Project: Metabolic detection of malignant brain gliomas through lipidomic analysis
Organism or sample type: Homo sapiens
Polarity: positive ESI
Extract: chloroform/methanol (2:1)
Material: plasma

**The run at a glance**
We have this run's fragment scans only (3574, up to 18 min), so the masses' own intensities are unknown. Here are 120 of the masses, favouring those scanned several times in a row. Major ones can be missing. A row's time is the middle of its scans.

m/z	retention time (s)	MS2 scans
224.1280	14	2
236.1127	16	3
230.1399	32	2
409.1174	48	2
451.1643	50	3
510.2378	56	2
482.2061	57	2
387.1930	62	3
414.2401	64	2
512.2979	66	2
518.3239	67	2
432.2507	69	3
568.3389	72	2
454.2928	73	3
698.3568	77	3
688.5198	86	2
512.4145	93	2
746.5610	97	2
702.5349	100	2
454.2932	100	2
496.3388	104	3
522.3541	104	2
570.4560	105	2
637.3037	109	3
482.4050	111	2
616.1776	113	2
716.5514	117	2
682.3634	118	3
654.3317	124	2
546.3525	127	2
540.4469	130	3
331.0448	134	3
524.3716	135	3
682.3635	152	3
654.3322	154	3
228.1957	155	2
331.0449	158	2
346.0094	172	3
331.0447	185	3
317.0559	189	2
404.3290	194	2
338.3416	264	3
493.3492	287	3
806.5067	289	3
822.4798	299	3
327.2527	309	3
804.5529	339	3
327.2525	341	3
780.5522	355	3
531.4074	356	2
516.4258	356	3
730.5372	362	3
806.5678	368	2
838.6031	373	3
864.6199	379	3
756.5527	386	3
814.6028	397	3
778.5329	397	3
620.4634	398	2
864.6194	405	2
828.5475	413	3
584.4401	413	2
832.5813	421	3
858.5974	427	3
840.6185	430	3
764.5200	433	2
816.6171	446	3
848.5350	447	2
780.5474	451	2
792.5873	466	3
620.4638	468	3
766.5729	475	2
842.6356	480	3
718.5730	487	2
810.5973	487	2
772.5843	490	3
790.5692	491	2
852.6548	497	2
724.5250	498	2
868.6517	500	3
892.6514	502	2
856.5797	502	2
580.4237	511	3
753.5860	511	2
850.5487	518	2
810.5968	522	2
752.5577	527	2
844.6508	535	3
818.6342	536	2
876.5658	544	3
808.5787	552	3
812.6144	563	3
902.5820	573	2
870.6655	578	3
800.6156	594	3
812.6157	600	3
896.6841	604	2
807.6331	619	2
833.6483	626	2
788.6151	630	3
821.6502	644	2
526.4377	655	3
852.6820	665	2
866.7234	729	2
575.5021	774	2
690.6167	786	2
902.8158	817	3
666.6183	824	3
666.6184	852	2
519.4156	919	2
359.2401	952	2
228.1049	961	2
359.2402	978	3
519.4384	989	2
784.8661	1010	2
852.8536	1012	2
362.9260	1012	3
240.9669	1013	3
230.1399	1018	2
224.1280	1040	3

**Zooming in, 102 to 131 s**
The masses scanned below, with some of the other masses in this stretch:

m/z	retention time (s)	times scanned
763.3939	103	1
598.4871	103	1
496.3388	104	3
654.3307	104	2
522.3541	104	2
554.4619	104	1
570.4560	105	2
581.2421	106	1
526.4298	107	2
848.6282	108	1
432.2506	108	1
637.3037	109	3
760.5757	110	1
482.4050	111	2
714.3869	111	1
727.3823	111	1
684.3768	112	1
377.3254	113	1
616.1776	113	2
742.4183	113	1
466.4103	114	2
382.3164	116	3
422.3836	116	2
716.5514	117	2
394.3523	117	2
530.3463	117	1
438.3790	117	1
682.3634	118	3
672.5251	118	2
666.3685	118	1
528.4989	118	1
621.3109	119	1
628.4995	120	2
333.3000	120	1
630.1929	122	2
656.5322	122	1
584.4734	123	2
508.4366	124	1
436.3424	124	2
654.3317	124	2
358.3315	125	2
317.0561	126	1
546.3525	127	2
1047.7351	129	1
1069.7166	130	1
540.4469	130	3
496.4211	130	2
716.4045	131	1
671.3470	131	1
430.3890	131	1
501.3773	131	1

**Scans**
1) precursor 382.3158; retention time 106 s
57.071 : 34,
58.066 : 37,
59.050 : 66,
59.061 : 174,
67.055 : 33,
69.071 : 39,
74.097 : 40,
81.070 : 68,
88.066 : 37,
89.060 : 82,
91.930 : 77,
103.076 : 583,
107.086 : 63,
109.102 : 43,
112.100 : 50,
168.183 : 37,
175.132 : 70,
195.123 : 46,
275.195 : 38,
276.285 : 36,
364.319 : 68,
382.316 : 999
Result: By mass alone: 109.102 C8H13+, 107.086 C8H11+, 89.060 C4H9O2+, 81.070 C6H9+, 74.097 C4H12N+, 69.071 C5H9+, 67.055 C5H7+, 59.061 C2H7N2+, 59.050 C3H7O+, 58.066 C3H8N+, 57.071 C4H9+.

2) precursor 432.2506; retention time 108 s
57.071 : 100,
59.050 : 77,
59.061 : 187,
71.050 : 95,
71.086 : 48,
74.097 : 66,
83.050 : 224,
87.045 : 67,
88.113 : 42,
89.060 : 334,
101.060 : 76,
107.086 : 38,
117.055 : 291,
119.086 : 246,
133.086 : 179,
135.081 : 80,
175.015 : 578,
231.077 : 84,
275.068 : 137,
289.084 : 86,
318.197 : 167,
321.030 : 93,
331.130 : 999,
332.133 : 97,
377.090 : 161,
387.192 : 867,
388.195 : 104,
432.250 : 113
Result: Mass differences fit C2H7N to 387.192. By mass alone: 119.086 C9H11+, 117.055 C5H9O3+, 89.060 C4H9O2+, 87.045 C4H7O2+, 74.097 C4H12N+, 71.050 C4H7O+, 59.061 C2H7N2+, 59.050 C3H7O+, 57.071 C4H9+.

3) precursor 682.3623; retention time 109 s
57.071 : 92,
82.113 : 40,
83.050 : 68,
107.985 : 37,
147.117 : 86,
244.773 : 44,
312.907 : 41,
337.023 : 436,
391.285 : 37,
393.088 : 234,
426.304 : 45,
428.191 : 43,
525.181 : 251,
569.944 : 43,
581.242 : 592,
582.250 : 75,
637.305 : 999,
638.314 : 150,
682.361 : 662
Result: Mass differences fit C2H7N to 637.305. By mass alone: 147.117 C11H15+, 83.050 C5H7O+, 57.071 C4H9+.

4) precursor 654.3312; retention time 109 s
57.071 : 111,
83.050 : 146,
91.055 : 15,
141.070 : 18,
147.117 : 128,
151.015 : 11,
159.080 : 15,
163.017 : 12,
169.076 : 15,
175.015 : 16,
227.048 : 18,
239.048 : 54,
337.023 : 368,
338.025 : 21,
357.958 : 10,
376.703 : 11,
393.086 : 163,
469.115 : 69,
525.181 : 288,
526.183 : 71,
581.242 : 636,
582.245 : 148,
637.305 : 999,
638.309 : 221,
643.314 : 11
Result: [M+NH4]+ of C33H50O8P2; best candidate, uncertain: CC(C)(C)c1ccc(OP2(=O)OCC3(CO2)COP(=O)(Oc2ccc(C(C)(C)C)cc2C(C)(C)C)OC3)c(C(C)(C)C)c1. Confidence 0.64. Likely class: Organic phosphoric acids and derivatives.
Annotated peaks: 57.071: C4H9+; 83.050: C5H7O+; 147.117: C11H15+; 239.048: C11H12O4P+; 393.086: C15H23O8P2+; 525.181: C25H35O8P2+ (loss of C8H19N); 581.242: C29H43O8P2+ (loss of C4H11N); 637.305: C33H51O8P2+ (loss of NH3)
Structure candidates for C33H50O8P2 [M+NH4]+, most likely first: CC(C)(C)c1ccc(OP2(=O)OCC3(CO2)COP(=O)(Oc2ccc(C(C)(C)C)cc2C(C)(C)C)OC3)c(C(C)(C)C)c1 64%; other 36%

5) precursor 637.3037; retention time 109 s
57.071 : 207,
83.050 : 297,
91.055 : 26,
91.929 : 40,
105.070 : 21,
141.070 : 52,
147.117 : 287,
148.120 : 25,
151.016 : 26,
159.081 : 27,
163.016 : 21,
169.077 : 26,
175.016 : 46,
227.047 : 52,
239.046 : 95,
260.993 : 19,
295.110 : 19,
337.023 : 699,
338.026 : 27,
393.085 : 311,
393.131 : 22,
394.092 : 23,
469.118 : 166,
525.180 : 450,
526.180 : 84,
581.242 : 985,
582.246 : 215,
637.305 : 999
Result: Comes out with scan 4, and together they fit one molecule, C33H50O8P2, as [M+NH4]+ there and [M+H]+ here. So this ion is probably C33H51O8P2+.
Annotated peaks: 57.071: C4H9+; 83.050: C5H7O+; 141.070: C11H9+; 147.117: C11H15+; 175.016: C6H8O4P+; 227.047: C10H12O4P+; 239.046: C4H17O7P2+; 393.085: C15H23O8P2+; 469.118: C21H27O8P2+ (loss of C12H24); 525.180: C25H35O8P2+ (loss of C8H16); 581.242: C29H43O8P2+ (loss of C4H8); 637.305: C33H51O8P2+ precursor

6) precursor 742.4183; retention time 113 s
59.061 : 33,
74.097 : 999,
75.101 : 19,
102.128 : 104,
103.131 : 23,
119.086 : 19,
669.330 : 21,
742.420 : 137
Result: By mass alone: 102.128 C6H16N+, 74.097 C4H12N+.

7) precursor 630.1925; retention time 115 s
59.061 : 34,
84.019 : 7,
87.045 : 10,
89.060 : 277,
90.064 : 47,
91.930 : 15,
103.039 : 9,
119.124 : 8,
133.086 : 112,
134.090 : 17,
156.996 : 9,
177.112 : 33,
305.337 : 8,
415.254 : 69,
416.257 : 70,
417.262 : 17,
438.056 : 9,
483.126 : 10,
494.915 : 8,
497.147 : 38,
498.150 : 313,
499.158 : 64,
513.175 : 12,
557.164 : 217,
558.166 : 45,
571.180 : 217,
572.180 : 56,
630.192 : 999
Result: Mass differences fit C5H8O4 to 498.150. By mass alone: 89.060 C4H9O2+, 59.061 C2H7N2+.

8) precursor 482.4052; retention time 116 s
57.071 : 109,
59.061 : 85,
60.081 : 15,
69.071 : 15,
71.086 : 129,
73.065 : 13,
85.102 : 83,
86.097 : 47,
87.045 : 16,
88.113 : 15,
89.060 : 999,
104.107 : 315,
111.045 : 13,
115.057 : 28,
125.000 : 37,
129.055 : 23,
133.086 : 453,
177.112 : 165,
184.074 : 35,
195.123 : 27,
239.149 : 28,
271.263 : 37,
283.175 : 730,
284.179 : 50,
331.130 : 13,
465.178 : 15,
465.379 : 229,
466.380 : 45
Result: Ion formula probably C25H56NO7+. Confidence 0.76.
Annotated peaks: 57.071: C4H9+; 71.086: C5H11+; 85.102: C6H13+; 283.175: C12H27O7+ (loss of C13H29N); 465.379: C25H53O7+ (loss of NH3)

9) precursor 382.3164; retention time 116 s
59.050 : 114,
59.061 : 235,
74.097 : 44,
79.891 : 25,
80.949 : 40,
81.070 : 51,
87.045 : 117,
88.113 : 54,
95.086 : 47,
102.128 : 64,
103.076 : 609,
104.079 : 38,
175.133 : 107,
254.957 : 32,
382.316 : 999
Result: By mass alone: 102.128 C6H16N+, 95.086 C7H11+, 88.113 C5H14N+, 87.045 C4H7O2+, 81.070 C6H9+, 74.097 C4H12N+, 59.061 C2H7N2+, 59.050 C3H7O+. Tentative formulas, best first: C20H40N5O2+, score 0.27.

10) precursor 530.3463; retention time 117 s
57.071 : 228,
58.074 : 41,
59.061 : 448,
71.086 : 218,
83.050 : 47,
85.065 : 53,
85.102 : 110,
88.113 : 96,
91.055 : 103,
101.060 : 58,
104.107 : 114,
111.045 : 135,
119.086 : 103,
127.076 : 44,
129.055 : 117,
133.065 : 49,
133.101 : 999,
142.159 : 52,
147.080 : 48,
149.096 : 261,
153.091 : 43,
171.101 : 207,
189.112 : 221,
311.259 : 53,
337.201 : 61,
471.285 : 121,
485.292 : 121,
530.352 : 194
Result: Ion C31H48NO6+, likely [M+NH4]+ of C31H44O6; structure open. Confidence 0.80. Likely class: Benzene and substituted derivatives. This scan alone may not settle the call.
Annotated peaks: 57.071: C4H9+; 71.086: C5H11+; 83.050: C5H7O+; 85.065: C5H9O+; 85.102: C6H13+; 91.055: C7H7+; 101.060: C5H9O2+; 111.045: C6H7O2+; 119.086: C9H11+; 127.076: C7H11O2+; 129.055: C6H9O3+; 133.065: C9H9O+; 133.101: C10H13+; 147.080: C10H11O+; 149.096: C10H13O+; 153.091: C9H13O2+; 171.101: C9H15O3+; 189.112: C9H17O4+; 311.259: C19H35O3+; 337.201: C19H29O5+ (loss of C12H19NO); 485.292: C29H41O6+ (loss of C2H7N); 530.352: C31H48NO6+ precursor

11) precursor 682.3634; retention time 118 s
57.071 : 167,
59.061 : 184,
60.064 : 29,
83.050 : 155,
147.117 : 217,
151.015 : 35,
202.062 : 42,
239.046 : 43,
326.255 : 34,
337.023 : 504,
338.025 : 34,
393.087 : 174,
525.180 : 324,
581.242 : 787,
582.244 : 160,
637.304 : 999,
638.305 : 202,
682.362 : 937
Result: By mass alone: 147.117 C11H15+, 83.050 C5H7O+, 59.061 C2H7N2+, 57.071 C4H9+.

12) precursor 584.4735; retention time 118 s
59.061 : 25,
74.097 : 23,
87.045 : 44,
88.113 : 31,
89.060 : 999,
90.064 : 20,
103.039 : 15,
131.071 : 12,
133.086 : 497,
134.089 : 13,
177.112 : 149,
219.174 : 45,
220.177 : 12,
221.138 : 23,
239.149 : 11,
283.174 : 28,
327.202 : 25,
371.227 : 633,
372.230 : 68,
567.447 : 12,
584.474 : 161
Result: [M+NH4]+ of C30H62O9; a weak lead is CCCCCCCCCCCCCCOCCOCCOCCOCCOCCOCCOCCOCCO or something close to it. Confidence 0.59. Likely class: Organooxygen compounds.
Annotated peaks: 87.045: C4H7O2+; 89.060: C4H9O2+; 133.086: C6H13O3+; 177.112: C8H17O4+; 219.174: C15H23O+; 371.227: C16H35O9+; 584.474: C30H66NO9+ precursor

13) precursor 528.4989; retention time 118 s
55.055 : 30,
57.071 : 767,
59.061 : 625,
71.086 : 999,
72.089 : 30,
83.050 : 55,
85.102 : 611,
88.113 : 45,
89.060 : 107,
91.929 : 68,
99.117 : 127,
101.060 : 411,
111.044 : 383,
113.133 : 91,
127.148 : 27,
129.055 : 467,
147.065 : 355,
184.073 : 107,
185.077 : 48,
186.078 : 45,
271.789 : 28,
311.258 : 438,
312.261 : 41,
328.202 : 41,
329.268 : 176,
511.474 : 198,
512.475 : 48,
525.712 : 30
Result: Ion C32H66NO4+, likely [M+NH4]+ of C32H62O4; structure open. Confidence 0.89. Likely class: Fatty Acyls.
Annotated peaks: 57.071: C4H9+; 71.086: C5H11+; 83.050: C5H7O+; 85.102: C6H13+; 99.117: C7H15+; 101.060: C5H9O2+; 111.044: C6H7O2+; 113.133: C8H17+; 129.055: C6H9O3+; 147.065: C6H11O4+; 329.268: C19H37O4+ (loss of C13H29N); 511.474: C32H63O4+ (loss of NH3)
Structure candidates for C32H62O4 [M+NH4]+, most likely first: bis(11-methyldodecyl) hexanedioate, CC(C)CCCCCCCCCCOC(=O)CCCCC(=O)OCCCCCCCCCCC(C)C 16%; ditridecyl hexanedioate, CCCCCCCCCCCCCOC(=O)CCCCC(=O)OCCCCCCCCCCCCC 12%; other 72%

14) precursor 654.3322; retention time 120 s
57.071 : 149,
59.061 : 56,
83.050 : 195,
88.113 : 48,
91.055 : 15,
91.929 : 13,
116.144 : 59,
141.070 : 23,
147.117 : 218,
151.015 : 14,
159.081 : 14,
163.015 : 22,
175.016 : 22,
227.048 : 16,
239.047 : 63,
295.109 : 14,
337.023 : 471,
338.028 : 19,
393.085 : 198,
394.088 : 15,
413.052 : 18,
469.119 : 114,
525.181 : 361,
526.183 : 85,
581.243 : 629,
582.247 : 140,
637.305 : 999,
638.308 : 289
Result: [M+NH4]+ of C33H50O8P2; best candidate, uncertain: CC(C)(C)c1ccc(OP2(=O)OCC3(CO2)COP(=O)(Oc2ccc(C(C)(C)C)cc2C(C)(C)C)OC3)c(C(C)(C)C)c1. Confidence 0.64.
Annotated peaks: 57.071: C4H9+; 83.050: C5H7O+; 147.117: C11H15+; 239.047: C11H12O4P+; 393.085: C15H23O8P2+; 469.119: C21H27O8P2+ (loss of C12H27N); 525.181: C25H35O8P2+ (loss of C8H19N); 581.243: C29H43O8P2+ (loss of C4H11N); 637.305: C33H51O8P2+ (loss of NH3)
Structure candidates for C33H50O8P2 [M+NH4]+, most likely first: CC(C)(C)c1ccc(OP2(=O)OCC3(CO2)COP(=O)(Oc2ccc(C(C)(C)C)cc2C(C)(C)C)OC3)c(C(C)(C)C)c1 64%; other 36%

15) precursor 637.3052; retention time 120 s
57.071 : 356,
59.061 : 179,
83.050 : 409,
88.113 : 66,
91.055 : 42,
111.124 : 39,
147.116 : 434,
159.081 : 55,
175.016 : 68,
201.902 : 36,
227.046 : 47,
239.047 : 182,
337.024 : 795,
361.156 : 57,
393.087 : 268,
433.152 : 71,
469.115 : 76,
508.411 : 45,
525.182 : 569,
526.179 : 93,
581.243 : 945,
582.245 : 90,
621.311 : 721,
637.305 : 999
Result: Elutes with scan 4, and together they fit one molecule, C33H50O8P2, as [M+NH4]+ there and [M+H]+ here. So this ion is probably C33H51O8P2+.
Annotated peaks: 57.071: C4H9+; 83.050: C5H7O+; 91.055: C7H7+; 147.116: C11H15+; 159.081: C11H11O+; 175.016: C6H8O4P+; 239.047: C11H12O4P+; 337.024: C11H15O8P2+; 393.087: C15H23O8P2+; 525.182: C25H35O8P2+ (loss of C8H16); 581.243: C29H43O8P2+ (loss of C4H8); 637.305: C33H51O8P2+ precursor

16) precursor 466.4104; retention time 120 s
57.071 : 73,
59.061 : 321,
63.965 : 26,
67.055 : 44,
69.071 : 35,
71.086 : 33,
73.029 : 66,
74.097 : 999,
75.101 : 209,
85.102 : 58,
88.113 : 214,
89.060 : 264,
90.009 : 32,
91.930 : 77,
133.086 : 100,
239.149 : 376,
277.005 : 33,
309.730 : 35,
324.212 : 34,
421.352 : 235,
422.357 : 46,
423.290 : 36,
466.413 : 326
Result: Ion formula probably C25H56NO6+. This spectrum alone may not be enough to confirm it. Confidence 0.62.
Annotated peaks: 57.071: C4H9+; 67.055: C5H7+; 73.029: C3H5O2+; 85.102: C6H13+; 239.149: C10H23O6+; 421.352: C23H49O6+ (loss of C2H7N); 466.413: C25H56NO6+ precursor

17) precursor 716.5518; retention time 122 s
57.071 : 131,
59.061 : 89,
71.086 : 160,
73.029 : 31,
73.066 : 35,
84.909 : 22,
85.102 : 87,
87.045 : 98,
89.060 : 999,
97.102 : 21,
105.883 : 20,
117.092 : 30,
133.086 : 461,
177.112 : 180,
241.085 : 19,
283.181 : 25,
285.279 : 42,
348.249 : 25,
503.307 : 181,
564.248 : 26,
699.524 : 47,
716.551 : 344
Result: Ion C36H78NO12+, likely [M+NH4]+ of C36H74O12; structure open. Confidence 0.74. Likely class: Organooxygen compounds.
Annotated peaks: 57.071: C4H9+; 71.086: C5H11+; 85.102: C6H13+; 87.045: C4H7O2+; 89.060: C4H9O2+; 133.086: C6H13O3+; 177.112: C8H17O4+; 285.279: C18H37O2+; 503.307: C22H47O12+; 699.524: C36H75O12+ (loss of NH3); 716.551: C36H78NO12+ precursor
Structure candidates for C36H74O12 [M+NH4]+, most likely first: CCCCCCCCCCCCCCOCCOCCOCCOCCOCCOCCOCCOCCOCCOCCOCCO 46%; other 54%

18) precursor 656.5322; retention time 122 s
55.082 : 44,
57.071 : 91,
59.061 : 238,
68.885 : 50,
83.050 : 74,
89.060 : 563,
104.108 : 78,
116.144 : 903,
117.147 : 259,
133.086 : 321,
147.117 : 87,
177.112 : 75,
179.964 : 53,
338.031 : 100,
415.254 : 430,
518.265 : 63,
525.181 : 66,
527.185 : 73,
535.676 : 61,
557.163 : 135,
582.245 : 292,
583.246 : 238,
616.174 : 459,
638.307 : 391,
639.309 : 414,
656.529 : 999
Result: Ion formula probably C34H74NO10+. This scan alone may not settle the call.

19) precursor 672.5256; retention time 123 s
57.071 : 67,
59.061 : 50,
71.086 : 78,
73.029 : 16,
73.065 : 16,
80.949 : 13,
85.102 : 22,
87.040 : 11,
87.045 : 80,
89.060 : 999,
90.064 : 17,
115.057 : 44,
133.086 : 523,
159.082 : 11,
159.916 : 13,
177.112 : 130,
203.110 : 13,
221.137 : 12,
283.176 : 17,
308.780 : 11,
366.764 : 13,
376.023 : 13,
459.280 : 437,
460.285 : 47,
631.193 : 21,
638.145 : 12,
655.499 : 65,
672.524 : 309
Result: Ion C34H74NO11+, likely [M+NH4]+ of C34H70O11; structure open. Confidence 0.90. Likely class: Organooxygen compounds.
Annotated peaks: 57.071: C4H9+; 71.086: C5H11+; 87.045: C4H7O2+; 89.060: C4H9O2+; 133.086: C6H13O3+; 177.112: C8H17O4+; 459.280: C20H43O11+; 655.499: C34H71O11+ (loss of NH3); 672.524: C34H74NO11+ precursor
Structure candidates for C34H70O11 [M+NH4]+, most likely first: CCCCCCCCCCCCCCOCCOCCOCCOCCOCCOCCOCCOCCOCCOCCO 28%; CCCCCCCCCCCCC(C)OCCOCCOCCOCCOCCOCCOCCOCCOCCOCCO (in silico) 5%; other 67%

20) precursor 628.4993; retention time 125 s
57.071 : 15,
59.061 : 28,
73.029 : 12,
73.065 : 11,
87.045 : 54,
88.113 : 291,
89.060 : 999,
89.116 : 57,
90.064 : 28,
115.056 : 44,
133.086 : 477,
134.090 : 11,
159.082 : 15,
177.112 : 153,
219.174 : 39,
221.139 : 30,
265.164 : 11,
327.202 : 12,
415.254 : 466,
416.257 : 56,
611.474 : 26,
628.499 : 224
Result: Ion formula probably C32H70NO10+. Confidence 0.64.
Annotated peaks: 87.045: C4H7O2+; 89.060: C4H9O2+; 133.086: C6H13O3+; 177.112: C8H17O4+; 415.254: C18H39O10+; 628.499: C32H70NO10+ precursor

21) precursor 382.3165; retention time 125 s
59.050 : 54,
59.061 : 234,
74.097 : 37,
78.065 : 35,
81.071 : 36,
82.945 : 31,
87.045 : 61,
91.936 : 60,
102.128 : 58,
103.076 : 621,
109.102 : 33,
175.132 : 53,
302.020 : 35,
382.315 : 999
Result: By mass alone: 109.102 C8H13+, 102.128 C6H16N+, 87.045 C4H7O2+, 81.071 C6H9+, 74.097 C4H12N+, 59.061 C2H7N2+, 59.050 C3H7O+. Tentative formulas, best first: C20H40N5O2+, score 0.29.

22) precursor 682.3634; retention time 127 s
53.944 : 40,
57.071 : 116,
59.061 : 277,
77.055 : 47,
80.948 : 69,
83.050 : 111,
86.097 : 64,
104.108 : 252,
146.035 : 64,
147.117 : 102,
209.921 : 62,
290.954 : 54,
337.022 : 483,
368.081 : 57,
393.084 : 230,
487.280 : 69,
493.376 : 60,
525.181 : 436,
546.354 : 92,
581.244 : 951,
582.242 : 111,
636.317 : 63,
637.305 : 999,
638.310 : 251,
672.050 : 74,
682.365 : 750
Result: Mass differences fit C2H7N to 637.305. By mass alone: 147.117 C11H15+, 104.108 C5H14NO+, 86.097 C5H12N+, 83.050 C5H7O+, 59.061 C2H7N2+, 57.071 C4H9+.

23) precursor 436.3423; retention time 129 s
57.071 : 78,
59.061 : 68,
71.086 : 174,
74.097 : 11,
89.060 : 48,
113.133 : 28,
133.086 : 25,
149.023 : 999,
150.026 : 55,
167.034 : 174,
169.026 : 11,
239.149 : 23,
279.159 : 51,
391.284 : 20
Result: Ion C26H46NO4+, likely [M+NH4]+ of C26H42O4; structure open. Confidence 0.91. Likely class: Benzene and substituted derivatives.
Annotated peaks: 57.071: C4H9+; 71.086: C5H11+; 149.023: C8H5O3+; 167.034: C8H7O4+; 279.159: C16H23O4+ (loss of C10H23N)
Structure candidates for C26H42O4 [M+NH4]+, most likely first: Dinonyl phthalate, CCCCCCCCCOC(=O)c1ccccc1C(=O)OCCCCCCCCC 11%; Octyl decyl phthalate, CCCCCCCCCCOC(=O)c1ccccc1C(=O)OCCCCCCCC 5%; 1-O-heptyl 2-O-undecyl benzene-1,2-dicarboxylate, CCCCCCCCCCCOC(=O)c1ccccc1C(=O)OCCCCCCC 4%; bis(2-ethylheptyl) benzene-1,2-dicarboxylate, CCCCCC(CC)COC(=O)c1ccccc1C(=O)OCC(CC)CCCCC 3%; other 77%

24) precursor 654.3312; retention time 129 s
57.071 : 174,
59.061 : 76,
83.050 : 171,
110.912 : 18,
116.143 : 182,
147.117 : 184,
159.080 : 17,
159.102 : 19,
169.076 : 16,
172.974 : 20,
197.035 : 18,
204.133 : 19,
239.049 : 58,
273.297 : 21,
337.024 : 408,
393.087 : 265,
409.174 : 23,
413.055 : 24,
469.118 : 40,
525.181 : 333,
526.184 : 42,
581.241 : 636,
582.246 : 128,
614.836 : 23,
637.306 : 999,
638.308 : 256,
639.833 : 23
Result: [M+NH4]+ of C33H50O8P2; a weak lead is CC(C)(C)c1ccc(OP2(=O)OCC3(CO2)COP(=O)(Oc2ccc(C(C)(C)C)cc2C(C)(C)C)OC3)c(C(C)(C)C)c1 or something close to it. Confidence 0.51.
Annotated peaks: 57.071: C4H9+; 83.050: C5H7O+; 147.117: C11H15+; 393.087: C15H23O8P2+; 525.181: C25H35O8P2+ (loss of C8H19N); 581.241: C29H43O8P2+ (loss of C4H11N); 637.306: C33H51O8P2+ (loss of NH3)
Structure candidates for C33H50O8P2 [M+NH4]+, most likely first: CC(C)(C)c1ccc(OP2(=O)OCC3(CO2)COP(=O)(Oc2ccc(C(C)(C)C)cc2C(C)(C)C)OC3)c(C(C)(C)C)c1 40%; other 60%

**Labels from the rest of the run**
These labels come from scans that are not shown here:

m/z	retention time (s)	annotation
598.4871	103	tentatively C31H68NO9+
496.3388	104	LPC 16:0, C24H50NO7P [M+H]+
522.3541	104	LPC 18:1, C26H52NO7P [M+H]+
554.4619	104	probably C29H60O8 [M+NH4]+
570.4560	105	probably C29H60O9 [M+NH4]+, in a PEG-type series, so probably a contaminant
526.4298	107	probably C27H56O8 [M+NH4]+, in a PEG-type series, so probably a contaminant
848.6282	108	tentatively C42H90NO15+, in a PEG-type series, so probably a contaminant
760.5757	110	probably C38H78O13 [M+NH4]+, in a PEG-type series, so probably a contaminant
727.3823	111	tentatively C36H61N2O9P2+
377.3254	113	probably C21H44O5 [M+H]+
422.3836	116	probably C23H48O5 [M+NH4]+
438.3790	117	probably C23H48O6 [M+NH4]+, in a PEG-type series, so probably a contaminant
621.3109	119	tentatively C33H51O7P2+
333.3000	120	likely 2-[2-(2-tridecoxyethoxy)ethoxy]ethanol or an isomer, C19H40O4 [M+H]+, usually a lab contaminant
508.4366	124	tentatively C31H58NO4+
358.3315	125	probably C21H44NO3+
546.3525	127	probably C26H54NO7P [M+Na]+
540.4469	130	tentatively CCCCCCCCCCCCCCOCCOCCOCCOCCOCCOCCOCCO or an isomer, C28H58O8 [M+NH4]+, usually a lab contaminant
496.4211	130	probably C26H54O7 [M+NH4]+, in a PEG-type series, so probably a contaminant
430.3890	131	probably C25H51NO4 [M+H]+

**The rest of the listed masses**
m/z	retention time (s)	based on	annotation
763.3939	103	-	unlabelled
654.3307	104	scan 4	tentatively CC(C)(C)c1ccc(OP2(=O)OCC3(CO2)COP(=O)(Oc2ccc(C(C)(C)C)cc2C(C)(C)C)OC3)c(C(C)(C)C)c1, C33H50O8P2 [M+NH4]+, usually a lab contaminant
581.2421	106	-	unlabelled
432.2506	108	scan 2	unlabelled
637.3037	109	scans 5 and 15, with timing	probably [M+H]+ of the molecule that gives 654.3307 (C33H50O8P2), usually a lab contaminant
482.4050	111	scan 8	tentatively C25H56NO7+, in a PEG-type series, so probably a contaminant
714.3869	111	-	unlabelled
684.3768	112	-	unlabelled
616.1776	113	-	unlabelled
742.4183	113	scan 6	unlabelled
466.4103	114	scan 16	tentatively C25H56NO6+
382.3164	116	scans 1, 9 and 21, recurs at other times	unlabelled (perhaps background, or a peak's tail)
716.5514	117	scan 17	probably C36H74O12 [M+NH4]+, in a PEG-type series, so probably a contaminant
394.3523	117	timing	probably [M+NH4]+ of the molecule that gives 377.3254 (C21H44O5)
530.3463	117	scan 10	probably C31H44O6 [M+NH4]+
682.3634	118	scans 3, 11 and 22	unlabelled
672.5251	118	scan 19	probably C34H70O11 [M+NH4]+, in a PEG-type series, so probably a contaminant
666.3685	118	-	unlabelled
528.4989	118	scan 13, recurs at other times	probably C32H62O4 [M+NH4]+ (perhaps background, or a peak's tail)
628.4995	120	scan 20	tentatively C32H70NO10+, in a PEG-type series, so probably a contaminant
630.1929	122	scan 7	unlabelled
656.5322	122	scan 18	tentatively C34H74NO10+
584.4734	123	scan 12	tentatively CCCCCCCCCCCCCCOCCOCCOCCOCCOCCOCCOCCOCCO or an isomer, C30H62O9 [M+NH4]+, usually a lab contaminant
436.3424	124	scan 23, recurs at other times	probably C26H42O4 [M+NH4]+ (perhaps background, or a peak's tail)
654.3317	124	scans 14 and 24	tentatively CC(C)(C)c1ccc(OP2(=O)OCC3(CO2)COP(=O)(Oc2ccc(C(C)(C)C)cc2C(C)(C)C)OC3)c(C(C)(C)C)c1, C33H50O8P2 [M+NH4]+, usually a lab contaminant
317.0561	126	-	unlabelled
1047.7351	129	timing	probably [2M+H]+ of the molecule that gives 546.3525 (C26H54NO7P)
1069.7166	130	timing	probably [2M+Na]+ of the molecule that gives 546.3525 (C26H54NO7P)
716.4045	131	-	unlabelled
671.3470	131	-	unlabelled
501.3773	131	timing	probably [M+Na]+ of the molecule that gives 496.4211 (C26H54O7), in a PEG-type series, so probably a contaminant

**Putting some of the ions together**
- At 104 s, 2 masses probably come from one molecule, tentatively CC(C)(C)c1ccc(OP2(=O)OCC3(CO2)COP(=O)(Oc2ccc(C(C)(C)C)cc2C(C)(C)C)OC3)c(C(C)(C)C)c1 (C33H50O8P2), usually a lab contaminant: 654.3307 [M+NH4]+ and 637.3037 [M+H]+.
- At 113 s, 2 masses probably come from one molecule, C21H44O5: 377.3254 [M+H]+ and 394.3523 [M+NH4]+.
- At 127 s, 3 masses probably come from one molecule, C26H54NO7P: 546.3525 [M+Na]+, 1047.7351 [2M+H]+ and 1069.7166 [2M+Na]+.
- At 130 s, 2 masses probably come from one molecule, C26H54O7, in a PEG-type series, so probably a contaminant: 496.4211 [M+NH4]+ and 501.3773 [M+Na]+.